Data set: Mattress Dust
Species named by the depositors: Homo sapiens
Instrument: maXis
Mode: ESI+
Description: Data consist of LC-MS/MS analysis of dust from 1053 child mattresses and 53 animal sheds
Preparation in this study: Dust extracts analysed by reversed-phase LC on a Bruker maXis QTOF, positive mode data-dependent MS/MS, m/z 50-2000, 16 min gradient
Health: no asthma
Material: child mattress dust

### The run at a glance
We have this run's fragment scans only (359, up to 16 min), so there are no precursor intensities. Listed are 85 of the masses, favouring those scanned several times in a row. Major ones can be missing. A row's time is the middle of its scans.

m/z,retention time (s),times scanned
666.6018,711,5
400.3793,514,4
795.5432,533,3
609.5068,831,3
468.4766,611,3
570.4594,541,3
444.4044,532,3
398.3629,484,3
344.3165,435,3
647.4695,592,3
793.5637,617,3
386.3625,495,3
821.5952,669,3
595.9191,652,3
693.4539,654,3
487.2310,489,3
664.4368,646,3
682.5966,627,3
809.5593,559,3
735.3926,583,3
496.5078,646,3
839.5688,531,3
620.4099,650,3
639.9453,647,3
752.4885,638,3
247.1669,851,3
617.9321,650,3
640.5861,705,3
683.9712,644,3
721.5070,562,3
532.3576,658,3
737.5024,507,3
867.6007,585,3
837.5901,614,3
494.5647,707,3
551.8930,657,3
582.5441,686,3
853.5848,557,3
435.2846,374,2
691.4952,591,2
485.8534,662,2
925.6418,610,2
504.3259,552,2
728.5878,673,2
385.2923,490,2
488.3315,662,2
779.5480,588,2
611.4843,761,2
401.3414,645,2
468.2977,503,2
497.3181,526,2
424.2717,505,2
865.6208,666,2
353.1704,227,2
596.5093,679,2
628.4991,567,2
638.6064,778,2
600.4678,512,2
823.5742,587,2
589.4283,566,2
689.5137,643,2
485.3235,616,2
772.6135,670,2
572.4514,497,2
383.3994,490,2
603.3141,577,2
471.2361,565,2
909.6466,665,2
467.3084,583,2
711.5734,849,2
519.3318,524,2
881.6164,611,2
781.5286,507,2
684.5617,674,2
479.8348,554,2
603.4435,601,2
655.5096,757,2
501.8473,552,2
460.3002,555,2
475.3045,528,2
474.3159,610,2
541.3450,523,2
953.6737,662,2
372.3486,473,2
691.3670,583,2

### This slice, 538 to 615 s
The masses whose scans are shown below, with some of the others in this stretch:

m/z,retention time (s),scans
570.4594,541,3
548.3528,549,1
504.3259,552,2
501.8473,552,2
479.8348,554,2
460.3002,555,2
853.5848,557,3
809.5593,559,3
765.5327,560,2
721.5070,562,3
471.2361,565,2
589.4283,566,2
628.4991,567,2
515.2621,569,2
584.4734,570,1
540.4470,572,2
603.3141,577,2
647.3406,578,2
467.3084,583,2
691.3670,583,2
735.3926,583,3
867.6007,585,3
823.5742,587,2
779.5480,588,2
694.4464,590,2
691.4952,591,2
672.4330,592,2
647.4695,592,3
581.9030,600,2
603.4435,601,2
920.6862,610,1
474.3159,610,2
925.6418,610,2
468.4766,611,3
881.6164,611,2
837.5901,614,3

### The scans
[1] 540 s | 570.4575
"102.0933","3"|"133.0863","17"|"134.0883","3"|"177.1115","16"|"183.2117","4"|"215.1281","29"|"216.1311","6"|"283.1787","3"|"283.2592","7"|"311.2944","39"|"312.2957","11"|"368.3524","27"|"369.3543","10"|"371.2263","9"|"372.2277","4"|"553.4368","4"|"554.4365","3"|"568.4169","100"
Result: C29H64NO9+; most likely C29H60O9 as [M+NH4]+. No structure assigned.

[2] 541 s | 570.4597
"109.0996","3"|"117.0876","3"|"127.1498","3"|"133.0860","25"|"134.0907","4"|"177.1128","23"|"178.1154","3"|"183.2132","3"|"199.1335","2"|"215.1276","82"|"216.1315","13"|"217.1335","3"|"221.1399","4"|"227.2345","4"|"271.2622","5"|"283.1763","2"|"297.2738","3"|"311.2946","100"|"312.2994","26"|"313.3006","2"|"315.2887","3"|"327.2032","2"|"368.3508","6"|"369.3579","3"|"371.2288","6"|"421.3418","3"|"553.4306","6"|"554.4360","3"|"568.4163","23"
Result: C29H64NO9+; most likely C29H60O9 as [M+NH4]+. No structure assigned. Likely class: Organooxygen compounds. This scan alone may not settle the call.
Chance of each structure for C29H60O9 [M+NH4]+:
  CCCCCCCCCCCCCOCCOCCOCCOCCOCCOCCOCCOCCO, p=0.25
  CC(C)CCCCCCCCCCOCCOCCOCCOCCOCCOCCOCCOCCO, p=0.09
  none of these, p=0.66
Peak assignments:
  553.4306 C29H61O9+ (loss of NH3)
  371.2288 C16H35O9+
  311.2946 C20H39O2+
  271.2622 C17H35O2+
  227.2345 C15H31O+
  221.1399 C10H21O5+
  215.1276 C11H19O4+
  133.0860 C6H13O3+

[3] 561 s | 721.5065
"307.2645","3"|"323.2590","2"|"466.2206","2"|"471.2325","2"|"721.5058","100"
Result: C36H74NaO12+; most likely C36H74O12 as [M+Na]+. No structure assigned. Another ion of the same compound would help confirm this.
Peak assignments:
  721.5058 C36H74NaO12+ (precursor)
  307.2645 C20H35O2+

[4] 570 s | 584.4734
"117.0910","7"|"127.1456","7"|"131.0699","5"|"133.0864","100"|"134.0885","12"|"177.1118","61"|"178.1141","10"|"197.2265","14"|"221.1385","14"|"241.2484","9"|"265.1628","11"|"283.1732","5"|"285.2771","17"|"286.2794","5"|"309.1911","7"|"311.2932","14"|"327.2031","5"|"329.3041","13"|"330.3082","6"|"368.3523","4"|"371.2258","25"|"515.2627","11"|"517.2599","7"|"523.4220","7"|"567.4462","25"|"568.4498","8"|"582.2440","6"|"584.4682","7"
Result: [M+NH4]+ of C30H62O9; a weak lead is CCCCCCCCCCCCCCOCCOCCOCCOCCOCCOCCOCCOCCO or something close to it. Likely class: Organooxygen compounds.
Peak assignments:
  584.4682 C30H66NO9+ (precursor)
  567.4462 C30H63O9+ (loss of NH3)
  523.4220 C28H59O8+ (loss of C2H7NO)
  371.2258 C16H35O9+
  327.2031 C14H31O8+
  311.2932 C20H39O2+
  309.1911 C14H29O7+
  285.2771 C18H37O2+
  283.1732 C12H27O7+
  265.1628 C12H25O6+
  221.1385 C10H21O5+
  197.2265 C14H29+
  133.0864 C6H13O3+
  131.0699 C6H11O3+
  117.0910 C6H13O2+

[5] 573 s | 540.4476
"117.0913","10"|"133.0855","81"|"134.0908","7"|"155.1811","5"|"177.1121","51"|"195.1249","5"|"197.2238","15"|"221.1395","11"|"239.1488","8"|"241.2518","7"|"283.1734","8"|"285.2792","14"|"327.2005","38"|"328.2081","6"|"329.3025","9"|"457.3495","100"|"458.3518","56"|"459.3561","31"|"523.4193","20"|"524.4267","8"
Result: C28H62NO8+; most likely C28H58O8 as [M+NH4]+. No structure assigned. Likely class: Organooxygen compounds.
Chance of each structure for C28H58O8 [M+NH4]+:
  CCCCCCCCCCCCCCOCCOCCOCCOCCOCCOCCOCCO, p=0.49
  none of these, p=0.51
Peak assignments:
  523.4193 C28H59O8+ (loss of NH3)
  327.2005 C14H31O8+
  285.2792 C18H37O2+
  283.1734 C12H27O7+
  241.2518 C16H33O+
  239.1488 C10H23O6+
  155.1811 C11H23+
  117.0913 C6H13O2+

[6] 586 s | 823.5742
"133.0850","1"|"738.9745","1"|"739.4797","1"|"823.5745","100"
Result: C41H84NaO14+; most likely C41H84O14 as [M+Na]+. No structure assigned. Likely class: Organooxygen compounds. Another ion of the same compound would help confirm this.
Peak assignments:
  823.5745 C41H84NaO14+ (precursor)
  739.4797 C35H72NaO14+ (loss of C6H12)
  133.0850 C6H13O3+

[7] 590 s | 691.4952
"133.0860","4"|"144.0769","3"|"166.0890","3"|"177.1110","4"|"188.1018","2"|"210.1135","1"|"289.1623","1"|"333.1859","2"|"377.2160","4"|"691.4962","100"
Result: C35H72NaO11+; most likely C35H72O11 as [M+Na]+. No structure assigned. Likely class: Organooxygen compounds.
Chance of each structure for C35H72O11 [M+Na]+:
  CCCCCCCCCCCCCCCOCCOCCOCCOCCOCCOCCOCCOCCOCCOCCO, p=0.45
  CCCCCCCCCCCCCOCCOCCOCCOCCOCCOCCOCCOCCOCCOCCOCC, p=0.09
  CCCCCCCCCCCCOCC(C)OCC(C)OCC(C)OCCOCCOCCOCCOCCOCCOCCO, p=0.05
  none of these, p=0.41
Peak assignments:
  691.4962 C35H72NaO11+ (precursor)
  133.0860 C6H13O3+

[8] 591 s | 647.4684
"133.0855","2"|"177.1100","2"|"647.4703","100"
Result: Ion formula probably C33H68NaO10+. Likely class: Organooxygen compounds. Another ion of the same compound would help confirm this.
Peak assignments:
  647.4703 C33H68NaO10+ (precursor)
  133.0855 C6H13O3+

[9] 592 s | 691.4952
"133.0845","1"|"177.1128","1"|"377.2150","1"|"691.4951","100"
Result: C35H72NaO11+; most likely C35H72O11 as [M+Na]+. No structure assigned. Another ion of the same compound would help confirm this.
Peak assignments:
  691.4951 C35H72NaO11+ (precursor)
  133.0845 C6H13O3+

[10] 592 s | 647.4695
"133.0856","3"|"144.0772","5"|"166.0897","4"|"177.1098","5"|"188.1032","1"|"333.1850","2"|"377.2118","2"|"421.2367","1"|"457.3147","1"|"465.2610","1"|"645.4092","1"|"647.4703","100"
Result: C33H68NaO10+; most likely C33H68O10 as [M+Na]+. No structure assigned.
Chance of each structure for C33H68O10 [M+Na]+:
  CCCCCCCCCCCCCCCOCCOCCOCCOCCOCCOCCOCCOCCOCCO, p=0.39
  CCCCCCCCCCCCCOCCOCCOCCOCCOCCOCCOCCOCCOCCOCC, p=0.12
  CCCCCCCCCCCCOCC(C)OCC(C)OCC(C)OCCOCCOCCOCCOCCOCCO, p=0.05
  none of these, p=0.44
Peak assignments:
  647.4703 C33H68NaO10+ (precursor)
  457.3147 C23H46NaO7+
  421.2367 C18H38NaO9+
  377.2118 C16H34NaO8+
  133.0856 C6H13O3+

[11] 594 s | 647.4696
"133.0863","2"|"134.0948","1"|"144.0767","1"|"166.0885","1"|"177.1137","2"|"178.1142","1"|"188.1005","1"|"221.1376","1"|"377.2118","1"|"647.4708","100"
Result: C33H68NaO10+; most likely C33H68O10 as [M+Na]+. No structure assigned.
Chance of each structure for C33H68O10 [M+Na]+:
  CCCCCCCCCCCCCCCOCCOCCOCCOCCOCCOCCOCCOCCOCCO, p=0.39
  CCCCCCCCCCCCCOCCOCCOCCOCCOCCOCCOCCOCCOCCOCC, p=0.12
  CCCCCCCCCCCCOCC(C)OCC(C)OCC(C)OCCOCCOCCOCCOCCOCCO, p=0.05
  none of these, p=0.44
Peak assignments:
  647.4708 C33H68NaO10+ (precursor)
  377.2118 C16H34NaO8+
  221.1376 C10H21O5+
  133.0863 C6H13O3+

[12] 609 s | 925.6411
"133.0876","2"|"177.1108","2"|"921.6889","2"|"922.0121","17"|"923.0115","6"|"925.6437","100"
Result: The ion is C46H94NaO16+. Another ion of the same compound would help confirm this.

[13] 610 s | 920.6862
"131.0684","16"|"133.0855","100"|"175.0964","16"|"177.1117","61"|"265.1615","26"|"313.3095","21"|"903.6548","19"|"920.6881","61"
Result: [M+NH4]+ of C46H94O16; a weak lead is CCCCCCCCCCCCCCCCOCCOCCOCCOCCOCCOCCOCCOCCOCCOCCOCCOCCOCCOCCOCCO or something close to it. Likely class: Organooxygen compounds.
Chance of each structure for C46H94O16 [M+NH4]+:
  CCCCCCCCCCCCCCCCOCCOCCOCCOCCOCCOCCOCCOCCOCCOCCOCCOCCOCCOCCOCCO, p=0.33
  none of these, p=0.67
Peak assignments:
  920.6881 C46H98NO16+ (precursor)
  903.6548 C46H95O16+ (loss of NH3)
  313.3095 C20H41O2+
  175.0964 C8H15O4+
  133.0855 C6H13O3+
  131.0684 C6H11O3+

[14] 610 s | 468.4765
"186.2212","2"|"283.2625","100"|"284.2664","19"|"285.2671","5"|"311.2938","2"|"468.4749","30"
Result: C30H62NO2+; most likely C30H62NO2 as [M]+. No structure assigned. Likely class: Fatty Acyls.
Chance of each structure for C30H62NO2 [M]+:
  CCCCCCCCCCCCCCCC(=O)OCC[N+](C)(C)CCCCCCCCCC (in silico), p=0.12
  tributyl(2-hexadecanoyloxyethyl)azanium, CCCCCCCCCCCCCCCC(=O)OCC[N+](CCCC)(CCCC)CCCC, p=0.11
  none of these, p=0.77
Peak assignments:
  468.4749 C30H62NO2+ (precursor)
  283.2625 C18H35O2+

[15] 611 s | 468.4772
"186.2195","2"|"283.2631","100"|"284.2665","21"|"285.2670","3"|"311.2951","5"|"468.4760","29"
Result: C30H62NO2+; most likely C30H62NO2 as [M]+. No structure assigned. Likely class: Fatty Acyls.
Chance of each structure for C30H62NO2 [M]+:
  CCCCCCCCCCCCCCCC(=O)OCC[N+](C)(C)CCCCCCCCCC (in silico), p=0.12
  tributyl(2-hexadecanoyloxyethyl)azanium, CCCCCCCCCCCCCCCC(=O)OCC[N+](CCCC)(CCCC)CCCC, p=0.11
  none of these, p=0.77
Peak assignments:
  468.4760 C30H62NO2+ (precursor)
  311.2951 C20H39O2+
  283.2631 C18H35O2+

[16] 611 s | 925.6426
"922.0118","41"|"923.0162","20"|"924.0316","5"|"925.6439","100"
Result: Comes out with scan 13, and together they fit one molecule, C46H94O16, as [M+NH4]+ there and [M+Na]+ here. The ion is then C46H94NaO16+.

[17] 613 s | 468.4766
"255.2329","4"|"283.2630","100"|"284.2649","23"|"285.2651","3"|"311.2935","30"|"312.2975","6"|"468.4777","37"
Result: C30H62NO2+; most likely C30H62NO2 as [M]+. No structure assigned.
Chance of each structure for C30H62NO2 [M]+:
  CCCCCCCCCCCCCCCC(=O)OCC[N+](C)(C)CCCCCCCCCC (in silico), p=0.12
  tributyl(2-hexadecanoyloxyethyl)azanium, CCCCCCCCCCCCCCCC(=O)OCC[N+](CCCC)(CCCC)CCCC, p=0.11
  none of these, p=0.77
Peak assignments:
  468.4777 C30H62NO2+ (precursor)
  311.2935 C20H39O2+
  283.2630 C18H35O2+

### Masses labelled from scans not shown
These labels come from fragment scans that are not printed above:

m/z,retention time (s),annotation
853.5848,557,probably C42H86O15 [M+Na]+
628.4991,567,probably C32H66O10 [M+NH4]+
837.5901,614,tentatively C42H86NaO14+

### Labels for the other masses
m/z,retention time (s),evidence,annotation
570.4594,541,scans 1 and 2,probably C29H60O9 [M+NH4]+
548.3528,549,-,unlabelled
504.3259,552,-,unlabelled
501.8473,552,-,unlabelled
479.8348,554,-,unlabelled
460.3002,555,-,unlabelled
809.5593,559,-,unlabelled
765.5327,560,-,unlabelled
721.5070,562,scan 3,probably C36H74O12 [M+Na]+
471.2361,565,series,"probably an ethoxylated polymer, in a series with steps of C2H4O"
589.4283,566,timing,"probably [M+Na]+ of the molecule that gives 584.4734 (tentatively CCCCCCCCCCCCCCOCCOCCOCCOCCOCCOCCOCCOCCO or an isomer), usually a lab contaminant"
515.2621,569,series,"probably an ethoxylated polymer, in a series with steps of C2H4O"
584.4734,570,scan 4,"tentatively CCCCCCCCCCCCCCOCCOCCOCCOCCOCCOCCOCCOCCO or an isomer, C30H62O9 [M+NH4]+, usually a lab contaminant"
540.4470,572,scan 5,probably C28H58O8 [M+NH4]+
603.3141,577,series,"probably an ethoxylated polymer, in a series with steps of C2H4O"
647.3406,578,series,"probably an ethoxylated polymer, in a series with steps of C2H4O"
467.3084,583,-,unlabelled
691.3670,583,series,"probably an ethoxylated polymer, in a series with steps of C2H4O"
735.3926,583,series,"probably an ethoxylated polymer, in a series with steps of C2H4O"
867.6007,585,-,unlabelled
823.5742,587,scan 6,probably C41H84O14 [M+Na]+
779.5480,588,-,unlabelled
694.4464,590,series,"probably an ethoxylated polymer, in a series with steps of C2H4O"
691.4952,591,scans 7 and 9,probably C35H72O11 [M+Na]+
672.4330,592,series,"probably an ethoxylated polymer, in a series with steps of C2H4O"
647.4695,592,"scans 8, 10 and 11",probably C33H68O10 [M+Na]+
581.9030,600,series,"probably an ethoxylated polymer, in a series with steps of C2H4O"
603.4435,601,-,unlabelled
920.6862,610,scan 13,"tentatively CCCCCCCCCCCCCCCCOCCOCCOCCOCCOCCOCCOCCOCCOCCOCCOCCOCCOCCOCCOCCO or an isomer, C46H94O16 [M+NH4]+, usually a lab contaminant"
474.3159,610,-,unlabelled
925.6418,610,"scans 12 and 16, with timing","probably [M+Na]+ of the molecule that gives 920.6862 (C46H94O16), usually a lab contaminant"
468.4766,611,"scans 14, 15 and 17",probably C30H62NO2 [M]+
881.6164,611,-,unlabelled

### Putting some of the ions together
- At 570 s, 2 masses probably come from one molecule, tentatively CCCCCCCCCCCCCCOCCOCCOCCOCCOCCOCCOCCOCCO or an isomer (C30H62O9), usually a lab contaminant: 584.4734 [M+NH4]+ and 589.4283 [M+Na]+.
- At 610 s, 2 masses probably come from one molecule, tentatively CCCCCCCCCCCCCCCCOCCOCCOCCOCCOCCOCCOCCOCCOCCOCCOCCOCCOCCOCCOCCO or an isomer (C46H94O16), usually a lab contaminant: 920.6862 [M+NH4]+ and 925.6418 [M+Na]+.